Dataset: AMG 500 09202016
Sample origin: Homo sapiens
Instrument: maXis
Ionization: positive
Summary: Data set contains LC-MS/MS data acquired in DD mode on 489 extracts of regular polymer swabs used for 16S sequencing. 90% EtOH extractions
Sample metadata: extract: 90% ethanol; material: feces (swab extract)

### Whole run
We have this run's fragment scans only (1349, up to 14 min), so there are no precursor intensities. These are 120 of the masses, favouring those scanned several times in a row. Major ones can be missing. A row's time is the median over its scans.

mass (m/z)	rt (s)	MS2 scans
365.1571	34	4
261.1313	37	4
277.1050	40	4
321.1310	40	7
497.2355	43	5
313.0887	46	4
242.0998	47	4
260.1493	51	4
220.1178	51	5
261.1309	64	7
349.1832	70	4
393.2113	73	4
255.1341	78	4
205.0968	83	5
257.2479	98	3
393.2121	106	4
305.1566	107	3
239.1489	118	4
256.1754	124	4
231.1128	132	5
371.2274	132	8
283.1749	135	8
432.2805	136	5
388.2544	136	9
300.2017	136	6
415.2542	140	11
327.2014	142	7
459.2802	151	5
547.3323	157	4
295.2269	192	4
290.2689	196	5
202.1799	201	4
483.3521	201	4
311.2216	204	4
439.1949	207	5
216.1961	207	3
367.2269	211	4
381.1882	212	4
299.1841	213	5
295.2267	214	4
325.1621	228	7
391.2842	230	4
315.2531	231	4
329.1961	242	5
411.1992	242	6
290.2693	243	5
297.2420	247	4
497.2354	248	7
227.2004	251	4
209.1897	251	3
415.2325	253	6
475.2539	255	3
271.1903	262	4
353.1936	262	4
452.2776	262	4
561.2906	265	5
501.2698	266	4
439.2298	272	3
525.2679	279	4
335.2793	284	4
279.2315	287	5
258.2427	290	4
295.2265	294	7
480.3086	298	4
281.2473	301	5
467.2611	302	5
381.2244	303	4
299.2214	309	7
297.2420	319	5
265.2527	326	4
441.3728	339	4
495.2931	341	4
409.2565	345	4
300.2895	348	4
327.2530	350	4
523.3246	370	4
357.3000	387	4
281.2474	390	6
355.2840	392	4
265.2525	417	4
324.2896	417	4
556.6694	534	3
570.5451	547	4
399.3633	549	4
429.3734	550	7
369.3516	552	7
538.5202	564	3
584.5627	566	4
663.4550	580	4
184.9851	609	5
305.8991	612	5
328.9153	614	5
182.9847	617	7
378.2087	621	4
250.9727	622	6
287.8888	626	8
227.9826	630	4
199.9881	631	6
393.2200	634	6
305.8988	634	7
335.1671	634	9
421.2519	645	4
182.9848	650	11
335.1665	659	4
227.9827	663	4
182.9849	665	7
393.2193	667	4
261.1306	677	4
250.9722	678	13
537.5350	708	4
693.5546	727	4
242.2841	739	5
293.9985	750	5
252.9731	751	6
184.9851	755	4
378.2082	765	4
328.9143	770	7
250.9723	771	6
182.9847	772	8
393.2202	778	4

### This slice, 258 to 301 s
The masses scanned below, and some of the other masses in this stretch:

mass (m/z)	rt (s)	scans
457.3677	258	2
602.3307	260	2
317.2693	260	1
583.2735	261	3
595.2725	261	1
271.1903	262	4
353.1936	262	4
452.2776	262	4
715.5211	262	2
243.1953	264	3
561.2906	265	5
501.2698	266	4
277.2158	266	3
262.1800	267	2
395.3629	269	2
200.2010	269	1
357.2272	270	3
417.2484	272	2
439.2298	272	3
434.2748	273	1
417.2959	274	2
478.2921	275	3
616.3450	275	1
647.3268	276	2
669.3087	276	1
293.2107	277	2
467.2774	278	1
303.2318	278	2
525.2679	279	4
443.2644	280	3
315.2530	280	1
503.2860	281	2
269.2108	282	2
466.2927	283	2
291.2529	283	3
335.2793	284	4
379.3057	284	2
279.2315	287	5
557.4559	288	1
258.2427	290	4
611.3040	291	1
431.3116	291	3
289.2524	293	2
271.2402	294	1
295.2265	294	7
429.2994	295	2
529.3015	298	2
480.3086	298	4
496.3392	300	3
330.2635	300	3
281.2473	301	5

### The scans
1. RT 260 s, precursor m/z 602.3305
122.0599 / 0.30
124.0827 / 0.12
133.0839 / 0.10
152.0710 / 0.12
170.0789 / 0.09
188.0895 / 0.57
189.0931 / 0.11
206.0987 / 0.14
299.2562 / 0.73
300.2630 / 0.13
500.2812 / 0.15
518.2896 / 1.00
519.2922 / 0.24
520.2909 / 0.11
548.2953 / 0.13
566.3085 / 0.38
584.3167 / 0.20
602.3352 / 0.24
Neutral losses: H2O to 584.3167, 2 H2O to 566.3085, 3 H2O to 548.2953. By mass alone: 122.0599 C7H8NO+. Formula: undetermined. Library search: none.

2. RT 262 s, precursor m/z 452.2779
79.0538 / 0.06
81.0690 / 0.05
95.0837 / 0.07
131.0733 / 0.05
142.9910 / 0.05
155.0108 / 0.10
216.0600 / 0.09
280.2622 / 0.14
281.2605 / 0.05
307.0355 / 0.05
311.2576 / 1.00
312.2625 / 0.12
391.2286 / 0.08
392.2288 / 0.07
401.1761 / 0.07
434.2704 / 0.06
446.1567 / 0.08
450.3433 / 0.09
Fragments are those of a lysophosphatidylethanolamine. Mass fits LPE 16:1, C21H42NO7P, as [M+H]+. The chain is known only by its carbons and double bonds.
Fragment ions:
m/z 79.0538 C6H7+
m/z 81.0690 C6H9+
m/z 280.2622 C18H34NO+ (C3H9O6P lost)
m/z 311.2576 C19H35O3+ (C2H8NO4P lost)

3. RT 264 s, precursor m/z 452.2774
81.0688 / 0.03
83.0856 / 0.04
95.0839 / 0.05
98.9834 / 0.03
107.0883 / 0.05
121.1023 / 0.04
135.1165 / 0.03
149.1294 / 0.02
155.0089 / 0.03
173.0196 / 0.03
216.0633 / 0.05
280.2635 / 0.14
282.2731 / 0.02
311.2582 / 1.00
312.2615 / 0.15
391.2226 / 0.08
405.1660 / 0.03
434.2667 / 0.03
LPE 16:1, C21H42NO7P, [M+H]+; lysophosphatidylethanolamine by its class-specific fragments. Double-bond position and branching are not determined.
Fragment ions:
m/z 391.2226 C19H36O6P+ (C2H7NO lost)

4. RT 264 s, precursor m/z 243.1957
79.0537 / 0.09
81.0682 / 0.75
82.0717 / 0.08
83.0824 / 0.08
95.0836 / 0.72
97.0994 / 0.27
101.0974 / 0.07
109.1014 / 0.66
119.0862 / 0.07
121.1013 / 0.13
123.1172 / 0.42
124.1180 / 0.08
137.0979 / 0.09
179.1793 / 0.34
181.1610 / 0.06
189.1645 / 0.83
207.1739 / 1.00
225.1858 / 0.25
Ion formula C14H27O3+; adduct and structure open. This ion alone may not settle the call.

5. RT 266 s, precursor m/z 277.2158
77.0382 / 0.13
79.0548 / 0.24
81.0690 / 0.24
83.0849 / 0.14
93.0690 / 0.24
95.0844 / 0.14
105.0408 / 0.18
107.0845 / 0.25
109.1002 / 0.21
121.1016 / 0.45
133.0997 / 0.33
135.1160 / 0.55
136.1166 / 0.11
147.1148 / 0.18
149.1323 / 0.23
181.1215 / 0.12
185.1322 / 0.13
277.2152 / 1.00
Ion formula C18H29O2+; adduct and structure open.
Fragment ions:
m/z 77.0382 C6H5+
m/z 79.0548 C6H7+ (C12H22O2 lost)
m/z 81.0690 C6H9+ (C12H20O2 lost)
m/z 83.0849 C6H11+ (C12H18O2 lost)
m/z 93.0690 C7H9+ (C11H20O2 lost)
m/z 95.0844 C7H11+ (C11H18O2 lost)
m/z 107.0845 C8H11+ (C10H18O2 lost)
m/z 109.1002 C8H13+ (C10H16O2 lost)
m/z 121.1016 C9H13+ (C9H16O2 lost)
m/z 133.0997 C10H13+ (C8H16O2 lost)
m/z 135.1160 C10H15+ (C8H14O2 lost)
m/z 149.1323 C11H17+ (C7H12O2 lost)
m/z 181.1215 C11H17O2+ (C7H12 lost)
m/z 277.2152 precursor

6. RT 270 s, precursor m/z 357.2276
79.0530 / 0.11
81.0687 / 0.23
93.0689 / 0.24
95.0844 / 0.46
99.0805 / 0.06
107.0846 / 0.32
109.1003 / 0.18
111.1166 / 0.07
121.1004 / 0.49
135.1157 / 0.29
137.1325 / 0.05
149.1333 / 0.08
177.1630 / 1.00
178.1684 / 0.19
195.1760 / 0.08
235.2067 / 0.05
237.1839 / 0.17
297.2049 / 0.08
C19H33O6+; most likely C19H32O6 as [M+H]+. No structure assigned.
Fragment ions:
m/z 79.0530 C6H7+
m/z 81.0687 C6H9+
m/z 93.0689 C7H9+
m/z 95.0844 C7H11+
m/z 99.0805 C6H11O+
m/z 107.0846 C8H11+
m/z 109.1003 C8H13+
m/z 111.1166 C8H15+
m/z 121.1004 C9H13+
m/z 135.1157 C10H15+
m/z 137.1325 C10H17+
m/z 177.1630 C13H21+ (C6H12O6 lost)
m/z 237.1839 C15H25O2+ (C4H8O4 lost)
m/z 297.2049 C17H29O4+ (C2H4O2 lost)

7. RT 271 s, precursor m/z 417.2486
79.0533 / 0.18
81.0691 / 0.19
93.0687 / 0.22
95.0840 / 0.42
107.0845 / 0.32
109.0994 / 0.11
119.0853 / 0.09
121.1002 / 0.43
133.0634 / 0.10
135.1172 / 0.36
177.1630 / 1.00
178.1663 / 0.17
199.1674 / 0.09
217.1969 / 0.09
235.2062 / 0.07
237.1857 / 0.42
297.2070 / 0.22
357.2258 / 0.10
C21H37O8+; most likely C21H36O8 as [M+H]+. No structure assigned. Likely class: Carboxylic acids and derivatives.
Fragment ions:
m/z 79.0533 C6H7+
m/z 81.0691 C6H9+
m/z 93.0687 C7H9+
m/z 107.0845 C8H11+
m/z 119.0853 C9H11+
m/z 121.1002 C9H13+
m/z 133.0634 C9H9O+
m/z 135.1172 C10H15+
m/z 177.1630 C13H21+
m/z 199.1674 C12H23O2+
m/z 357.2258 C19H33O6+ (C2H4O2 lost)

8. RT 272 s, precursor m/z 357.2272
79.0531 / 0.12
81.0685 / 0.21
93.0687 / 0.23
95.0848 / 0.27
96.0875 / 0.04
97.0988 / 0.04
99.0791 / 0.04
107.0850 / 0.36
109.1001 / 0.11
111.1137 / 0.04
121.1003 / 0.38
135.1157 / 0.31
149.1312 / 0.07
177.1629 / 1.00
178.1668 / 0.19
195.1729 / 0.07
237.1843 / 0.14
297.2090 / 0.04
C19H33O6+; most likely C19H32O6 as [M+H]+. No structure assigned.
Fragment ions:
m/z 79.0531 C6H7+
m/z 81.0685 C6H9+
m/z 93.0687 C7H9+
m/z 95.0848 C7H11+
m/z 99.0791 C6H11O+
m/z 107.0850 C8H11+
m/z 109.1001 C8H13+
m/z 121.1003 C9H13+
m/z 135.1157 C10H15+
m/z 149.1312 C11H17+
m/z 177.1629 C13H21+ (C6H12O6 lost)
m/z 195.1729 C13H23O+ (C6H10O5 lost)
m/z 237.1843 C15H25O2+ (C4H8O4 lost)

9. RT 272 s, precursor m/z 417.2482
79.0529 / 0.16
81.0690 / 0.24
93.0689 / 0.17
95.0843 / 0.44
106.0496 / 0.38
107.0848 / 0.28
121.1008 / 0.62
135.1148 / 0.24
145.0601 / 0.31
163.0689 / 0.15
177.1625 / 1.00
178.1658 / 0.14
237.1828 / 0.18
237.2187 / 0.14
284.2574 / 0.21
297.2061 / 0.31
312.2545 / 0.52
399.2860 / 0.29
Best ion formula, uncertain: C21H37O8+. A better scan would help confirm this.

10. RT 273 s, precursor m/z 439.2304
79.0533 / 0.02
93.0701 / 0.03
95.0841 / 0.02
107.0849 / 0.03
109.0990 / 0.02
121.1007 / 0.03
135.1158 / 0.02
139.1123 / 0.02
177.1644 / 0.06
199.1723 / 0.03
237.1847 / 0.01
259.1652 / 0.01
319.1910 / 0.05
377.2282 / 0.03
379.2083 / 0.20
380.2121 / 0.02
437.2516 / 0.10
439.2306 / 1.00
Elutes with scan 7, and together they fit one molecule, C21H36O8, as [M+H]+ there and [M+Na]+ here. So this ion is probably C21H36NaO8+.
Fragment ions:
m/z 79.0533 C6H7+
m/z 93.0701 C7H9+
m/z 95.0841 C7H11+
m/z 107.0849 C8H11+
m/z 121.1007 C9H13+
m/z 135.1158 C10H15+
m/z 237.1847 C15H25O2+
m/z 259.1652 C15H24NaO2+ (C6H12O6 lost)
m/z 377.2282 C20H34NaO5+ (CH2O3 lost)
m/z 379.2083 C19H32NaO6+ (C2H4O2 lost)
m/z 439.2306 precursor

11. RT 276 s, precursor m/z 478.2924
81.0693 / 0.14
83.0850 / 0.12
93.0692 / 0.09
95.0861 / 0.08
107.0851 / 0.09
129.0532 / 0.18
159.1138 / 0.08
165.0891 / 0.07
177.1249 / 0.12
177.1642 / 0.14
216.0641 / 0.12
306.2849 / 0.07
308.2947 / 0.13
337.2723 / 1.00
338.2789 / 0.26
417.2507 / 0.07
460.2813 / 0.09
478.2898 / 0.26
Level 3: LPE 18:2 | C23H44NO7P | [M+H]+. The chain is known only by its carbons and double bonds.
Fragment ions:
m/z 81.0693 C6H9+
m/z 83.0850 C6H11+
m/z 93.0692 C7H9+
m/z 95.0861 C7H11+
m/z 107.0851 C8H11+
m/z 129.0532 C6H9O3+
m/z 216.0641 C12H10NO3+
m/z 337.2723 C21H37O3+ (C2H8NO4P lost)
m/z 338.2789 C17H41NO3P+ (C6H4O4 lost)
m/z 460.2813 C23H43NO6P+ (H2O lost)
m/z 478.2898 precursor

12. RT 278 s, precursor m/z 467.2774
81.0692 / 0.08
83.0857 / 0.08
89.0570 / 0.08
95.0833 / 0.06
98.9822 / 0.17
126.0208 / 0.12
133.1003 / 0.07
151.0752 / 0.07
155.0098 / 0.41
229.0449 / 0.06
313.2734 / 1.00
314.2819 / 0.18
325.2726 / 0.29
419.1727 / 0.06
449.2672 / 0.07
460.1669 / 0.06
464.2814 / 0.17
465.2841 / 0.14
Best ion formula, uncertain: C22H44O8P+.
Fragment ions:
m/z 81.0692 C6H9+
m/z 83.0857 C6H11+
m/z 133.1003 C10H13+
m/z 151.0752 C9H11O2+
m/z 155.0098 C3H8O5P+
m/z 313.2734 C19H37O3+ (C3H7O5P lost)
m/z 325.2726 C20H37O3+ (C2H7O5P lost)

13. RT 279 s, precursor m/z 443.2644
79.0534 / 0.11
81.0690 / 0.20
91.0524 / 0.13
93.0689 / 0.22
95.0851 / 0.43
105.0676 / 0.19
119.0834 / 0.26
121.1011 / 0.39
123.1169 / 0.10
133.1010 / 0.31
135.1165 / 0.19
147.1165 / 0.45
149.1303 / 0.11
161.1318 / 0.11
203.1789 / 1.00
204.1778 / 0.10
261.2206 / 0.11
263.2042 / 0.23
C23H39O8+; most likely C23H38O8 as [M+H]+. No structure assigned.
Fragment ions:
m/z 79.0534 C6H7+
m/z 81.0690 C6H9+
m/z 93.0689 C7H9+
m/z 95.0851 C7H11+
m/z 121.1011 C9H13+
m/z 123.1169 C9H15+
m/z 133.1010 C10H13+
m/z 135.1165 C10H15+
m/z 147.1165 C11H15+
m/z 161.1318 C12H17+
m/z 203.1789 C15H23+
m/z 261.2206 C18H29O+ (C5H10O7 lost)

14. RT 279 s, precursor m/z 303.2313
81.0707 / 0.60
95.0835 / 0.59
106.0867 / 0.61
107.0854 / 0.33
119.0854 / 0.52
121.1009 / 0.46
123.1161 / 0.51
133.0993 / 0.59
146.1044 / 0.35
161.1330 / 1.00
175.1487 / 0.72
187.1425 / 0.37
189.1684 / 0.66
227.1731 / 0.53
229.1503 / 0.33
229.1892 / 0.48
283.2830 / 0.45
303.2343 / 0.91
Ion formula C20H31O2+; adduct and structure open.

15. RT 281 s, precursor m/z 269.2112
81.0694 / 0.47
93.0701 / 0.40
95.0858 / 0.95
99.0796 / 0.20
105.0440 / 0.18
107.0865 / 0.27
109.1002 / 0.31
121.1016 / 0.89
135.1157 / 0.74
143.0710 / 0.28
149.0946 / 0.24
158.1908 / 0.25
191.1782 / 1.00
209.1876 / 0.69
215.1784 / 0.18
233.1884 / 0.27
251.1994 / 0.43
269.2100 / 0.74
Ion formula C16H29O3+; adduct and structure open.
Fragment ions:
m/z 81.0694 C6H9+ (C10H20O3 lost)
m/z 93.0701 C7H9+ (C9H20O3 lost)
m/z 95.0858 C7H11+ (C9H18O3 lost)
m/z 99.0796 C6H11O+ (C10H18O2 lost)
m/z 109.1002 C8H13+ (C8H16O3 lost)
m/z 121.1016 C9H13+ (C7H16O3 lost)
m/z 135.1157 C10H15+ (C6H14O3 lost)
m/z 191.1782 C14H23+ (C2H6O3 lost)
m/z 215.1784 C16H23+ (3 H2O lost)
m/z 233.1884 C16H25O+ (2 H2O lost)
m/z 251.1994 C16H27O2+ (H2O lost)
m/z 269.2100 precursor

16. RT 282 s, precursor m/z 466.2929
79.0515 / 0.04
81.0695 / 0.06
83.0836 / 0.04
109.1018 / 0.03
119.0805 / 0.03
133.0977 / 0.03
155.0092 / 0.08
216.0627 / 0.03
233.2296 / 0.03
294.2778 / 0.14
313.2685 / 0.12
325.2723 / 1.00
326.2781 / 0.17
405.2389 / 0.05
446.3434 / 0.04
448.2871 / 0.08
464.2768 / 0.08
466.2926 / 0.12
Lipid: LPE 17:1 (C22H44NO7P, [M+H]+). The chain is known only by its carbons and double bonds.
Fragment ions:
m/z 81.0695 C6H9+
m/z 155.0092 C3H8O5P+
m/z 294.2778 C19H36NO+ (C3H9O6P lost)
m/z 325.2723 C20H37O3+ (C2H8NO4P lost)
m/z 405.2389 C20H38O6P+ (C2H7NO lost)
m/z 466.2926 precursor

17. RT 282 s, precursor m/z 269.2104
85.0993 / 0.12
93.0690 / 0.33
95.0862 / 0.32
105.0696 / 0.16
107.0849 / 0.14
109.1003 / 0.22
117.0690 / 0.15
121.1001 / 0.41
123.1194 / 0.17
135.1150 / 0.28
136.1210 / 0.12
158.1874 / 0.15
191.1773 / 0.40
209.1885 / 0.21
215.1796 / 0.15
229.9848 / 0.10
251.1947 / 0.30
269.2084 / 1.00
Best ion formula, uncertain: C16H29O3+.

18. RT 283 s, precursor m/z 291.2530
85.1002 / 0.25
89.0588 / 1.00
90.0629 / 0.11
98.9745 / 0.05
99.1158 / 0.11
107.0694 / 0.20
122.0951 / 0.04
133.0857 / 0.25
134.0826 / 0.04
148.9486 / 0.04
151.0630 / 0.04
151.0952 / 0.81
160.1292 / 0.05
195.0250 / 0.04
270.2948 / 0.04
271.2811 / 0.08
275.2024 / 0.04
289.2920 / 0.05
C16H35O4+; most likely C16H34O4 as [M+H]+. No structure assigned. Likely class: Organooxygen compounds.
Fragment ions:
m/z 85.1002 C6H13+
m/z 99.1158 C7H15+ (C9H20O4 lost)
m/z 107.0694 C4H11O3+ (C12H24O lost)
m/z 151.0952 C6H15O4+ (C10H20 lost)

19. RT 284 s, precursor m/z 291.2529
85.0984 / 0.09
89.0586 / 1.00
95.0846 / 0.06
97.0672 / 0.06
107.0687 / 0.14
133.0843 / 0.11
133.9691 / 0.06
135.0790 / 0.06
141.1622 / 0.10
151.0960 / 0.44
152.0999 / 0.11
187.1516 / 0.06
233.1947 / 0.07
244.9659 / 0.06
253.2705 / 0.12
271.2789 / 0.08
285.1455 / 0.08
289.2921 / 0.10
C16H35O4+; most likely C16H34O4 as [M+H]+. No structure assigned. Likely class: Organooxygen compounds.
Possible structures for C16H34O4 [M+H]+ (probability):
0.39 2-[2-(2-decoxyethoxy)ethoxy]ethanol, CCCCCCCCCCOCCOCCOCCO
0.04 2-[2-[2-(3-methylnonoxy)ethoxy]ethoxy]ethanol, CCCCCCC(C)CCOCCOCCOCCO
0.03 2-[2-[2-(6-methylnonoxy)ethoxy]ethoxy]ethanol, CCCC(C)CCCCCOCCOCCOCCO
0.54 other
Fragment ions:
m/z 95.0846 C7H11+
m/z 141.1622 C10H21+ (C6H14O4 lost)
m/z 151.0960 C6H15O4+ (C10H20 lost)

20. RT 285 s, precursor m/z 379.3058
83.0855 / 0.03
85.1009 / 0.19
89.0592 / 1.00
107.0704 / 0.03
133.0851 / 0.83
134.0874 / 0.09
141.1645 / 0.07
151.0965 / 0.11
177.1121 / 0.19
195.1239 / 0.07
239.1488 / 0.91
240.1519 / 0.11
C20H43O6+; most likely C20H42O6 as [M+H]+. No structure assigned. Likely class: Organooxygen compounds.
Possible structures for C20H42O6 [M+H]+ (probability):
0.43 2-[2-[2-[2-(2-decoxyethoxy)ethoxy]ethoxy]ethoxy]ethanol, CCCCCCCCCCOCCOCCOCCOCCOCCO
0.17 CCCCCCCCC(C)OCCOCCOCCOCCOCCO
0.04 CCCCCCC(C)CCOCCOCCOCCOCCOCCO
0.36 other
Fragment ions:
m/z 85.1009 C6H13+
m/z 89.0592 C4H9O2+
m/z 133.0851 C6H13O3+
m/z 151.0965 C6H15O4+
m/z 177.1121 C8H17O4+
m/z 239.1488 C10H23O6+ (C10H20 lost)

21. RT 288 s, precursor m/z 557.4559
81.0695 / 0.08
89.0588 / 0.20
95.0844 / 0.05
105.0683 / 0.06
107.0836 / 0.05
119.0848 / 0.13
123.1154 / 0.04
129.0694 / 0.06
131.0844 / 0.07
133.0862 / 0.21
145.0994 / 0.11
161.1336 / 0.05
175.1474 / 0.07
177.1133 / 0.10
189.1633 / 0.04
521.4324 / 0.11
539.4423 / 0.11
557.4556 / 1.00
Best ion formula, uncertain: C36H61O4+.
Fragment ions:
m/z 81.0695 C6H9+
m/z 95.0844 C7H11+
m/z 119.0848 C9H11+
m/z 123.1154 C9H15+
m/z 129.0694 C10H9+
m/z 131.0844 C10H11+
m/z 175.1474 C13H19+
m/z 189.1633 C14H21+
m/z 521.4324 C36H57O2+ (2 H2O lost)
m/z 539.4423 C36H59O3+ (H2O lost)
m/z 557.4556 precursor

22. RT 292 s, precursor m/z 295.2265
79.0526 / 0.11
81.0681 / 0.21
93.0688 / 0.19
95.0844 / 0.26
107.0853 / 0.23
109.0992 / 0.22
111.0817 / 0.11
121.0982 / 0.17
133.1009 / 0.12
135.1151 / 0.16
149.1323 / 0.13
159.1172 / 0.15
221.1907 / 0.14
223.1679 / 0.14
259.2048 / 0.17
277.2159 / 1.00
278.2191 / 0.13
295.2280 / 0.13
Ion formula C18H31O3+; adduct and structure open.
Fragment ions:
m/z 93.0688 C7H9+
m/z 95.0844 C7H11+
m/z 107.0853 C8H11+ (C10H20O3 lost)
m/z 133.1009 C10H13+ (C8H18O3 lost)
m/z 149.1323 C11H17+ (C7H14O3 lost)
m/z 223.1679 C14H23O2+ (C4H8O lost)
m/z 259.2048 C18H27O+ (2 H2O lost)
m/z 277.2159 C18H29O2+ (H2O lost)
m/z 295.2280 precursor

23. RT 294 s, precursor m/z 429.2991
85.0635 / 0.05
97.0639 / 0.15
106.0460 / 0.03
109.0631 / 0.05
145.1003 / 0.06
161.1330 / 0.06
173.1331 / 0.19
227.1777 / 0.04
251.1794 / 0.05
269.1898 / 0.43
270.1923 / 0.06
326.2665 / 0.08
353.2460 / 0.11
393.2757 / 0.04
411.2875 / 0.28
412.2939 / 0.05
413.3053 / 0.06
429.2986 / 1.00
C27H41O4+; most likely C27H40O4 as [M+H]+. No structure assigned.
Possible structures for C27H40O4 [M+H]+ (probability):
0.05 CC1C2C(CC3C4CC=C5CC(=O)CCC5(C)C4CCC32C)OC12CCC(C)(O)CO2
0.05 CC1C2C(CC3C4CCC5=CC(=O)CCC5(C)C4CCC32C)OC12CCC(C)(CO)O2 (in silico)
0.90 other
Fragment ions:
m/z 85.0635 C5H9O+
m/z 97.0639 C6H9O+
m/z 145.1003 C11H13+
m/z 227.1777 C17H23+
m/z 269.1898 C19H25O+ (C8H16O3 lost)
m/z 353.2460 C24H33O2+ (C3H8O2 lost)
m/z 393.2757 C27H37O2+ (2 H2O lost)
m/z 411.2875 C27H39O3+ (H2O lost)
m/z 412.2939 C27H40O3+•
m/z 429.2986 precursor

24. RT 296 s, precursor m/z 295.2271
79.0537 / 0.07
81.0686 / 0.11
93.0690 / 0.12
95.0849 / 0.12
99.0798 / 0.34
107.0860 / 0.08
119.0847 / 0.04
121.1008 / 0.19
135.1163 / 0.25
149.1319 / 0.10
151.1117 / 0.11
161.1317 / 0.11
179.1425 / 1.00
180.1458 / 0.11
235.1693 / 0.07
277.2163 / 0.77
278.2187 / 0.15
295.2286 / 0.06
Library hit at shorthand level: FA 18:3;O | C18H30O3 | [M+H]+. Only the carbons, unsaturation and extra oxygens of the chain are known.
Fragment ions:
m/z 79.0537 C6H7+
m/z 81.0686 C6H9+
m/z 93.0690 C7H9+
m/z 95.0849 C7H11+
m/z 99.0798 C6H11O+ (C12H20O2 lost)
m/z 119.0847 C9H11+ (C9H20O3 lost)
m/z 121.1008 C9H13+ (C9H18O3 lost)
m/z 135.1163 C10H15+ (C8H16O3 lost)
m/z 149.1319 C11H17+ (C7H14O3 lost)
m/z 151.1117 C10H15O+ (C8H16O2 lost)
m/z 161.1317 C12H17+ (C6H14O3 lost)
m/z 179.1425 C12H19O+ (C6H12O2 lost)
m/z 295.2286 precursor

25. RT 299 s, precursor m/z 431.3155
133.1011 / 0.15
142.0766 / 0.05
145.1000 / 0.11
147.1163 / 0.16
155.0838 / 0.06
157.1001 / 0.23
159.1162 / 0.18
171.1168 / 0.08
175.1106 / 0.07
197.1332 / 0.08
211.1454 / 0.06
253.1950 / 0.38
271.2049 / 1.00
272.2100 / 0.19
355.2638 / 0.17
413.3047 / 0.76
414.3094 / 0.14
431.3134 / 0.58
C27H43O4+; most likely C27H42O4 as [M+H]+. No structure assigned. Likely class: Steroids and steroid derivatives.
Fragment ions:
m/z 133.1011 C10H13+
m/z 145.1000 C11H13+
m/z 147.1163 C11H15+
m/z 157.1001 C12H13+
m/z 159.1162 C12H15+
m/z 171.1168 C13H15+
m/z 175.1106 C12H15O+
m/z 271.2049 C19H27O+ (C8H16O3 lost)
m/z 413.3047 C27H41O3+ (H2O lost)
m/z 431.3134 precursor

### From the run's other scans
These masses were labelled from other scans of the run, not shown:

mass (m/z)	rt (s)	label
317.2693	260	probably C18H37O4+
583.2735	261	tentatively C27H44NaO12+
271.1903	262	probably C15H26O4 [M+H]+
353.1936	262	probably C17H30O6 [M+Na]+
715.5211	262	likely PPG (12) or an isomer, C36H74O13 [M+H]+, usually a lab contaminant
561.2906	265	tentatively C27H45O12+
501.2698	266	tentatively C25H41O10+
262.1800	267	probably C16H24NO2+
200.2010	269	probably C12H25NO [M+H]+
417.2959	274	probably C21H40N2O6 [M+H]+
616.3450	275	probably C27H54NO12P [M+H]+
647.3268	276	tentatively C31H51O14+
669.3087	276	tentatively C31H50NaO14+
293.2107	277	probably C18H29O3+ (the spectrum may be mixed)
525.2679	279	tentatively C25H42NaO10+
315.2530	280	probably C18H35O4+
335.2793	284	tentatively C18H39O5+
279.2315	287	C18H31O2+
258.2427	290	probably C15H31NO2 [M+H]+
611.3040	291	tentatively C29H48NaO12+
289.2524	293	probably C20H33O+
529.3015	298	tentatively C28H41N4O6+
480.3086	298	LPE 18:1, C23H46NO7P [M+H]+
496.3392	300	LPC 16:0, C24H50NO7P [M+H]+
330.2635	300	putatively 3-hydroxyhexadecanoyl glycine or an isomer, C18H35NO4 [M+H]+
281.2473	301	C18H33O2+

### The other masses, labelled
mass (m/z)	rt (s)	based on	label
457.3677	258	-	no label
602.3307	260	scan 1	no label
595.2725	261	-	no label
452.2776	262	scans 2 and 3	LPE 16:1, C21H42NO7P [M+H]+
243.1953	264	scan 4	probably C14H27O3+
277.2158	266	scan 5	C18H29O2+
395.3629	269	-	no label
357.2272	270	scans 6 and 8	probably C19H32O6 [M+H]+
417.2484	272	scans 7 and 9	probably C21H36O8 [M+H]+
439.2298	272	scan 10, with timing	probably [M+Na]+ of the molecule that gives 417.2484 (C21H36O8)
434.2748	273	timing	probably [M+NH4]+ of the molecule that gives 417.2484 (C21H36O8)
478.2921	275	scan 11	LPE 18:2, C23H44NO7P [M+H]+
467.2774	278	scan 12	tentatively C22H44O8P+
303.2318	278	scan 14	probably C20H31O2+
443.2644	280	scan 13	probably C23H38O8 [M+H]+
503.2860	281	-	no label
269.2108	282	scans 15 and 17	C16H29O3+
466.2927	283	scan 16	LPE 17:1, C22H44NO7P [M+H]+
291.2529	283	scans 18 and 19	probably C16H34O4 [M+H]+
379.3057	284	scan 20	probably C20H42O6 [M+H]+
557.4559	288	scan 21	tentatively C36H61O4+
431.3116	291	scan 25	probably C27H42O4 [M+H]+
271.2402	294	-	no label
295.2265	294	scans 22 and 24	putatively FA 18:3;O, C18H30O3 [M+H]+
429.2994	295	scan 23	probably C27H40O4 [M+H]+

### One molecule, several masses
- At 272 s, 3 masses probably come from one molecule, C21H36O8: 417.2484 [M+H]+, 439.2298 [M+Na]+ and 434.2748 [M+NH4]+.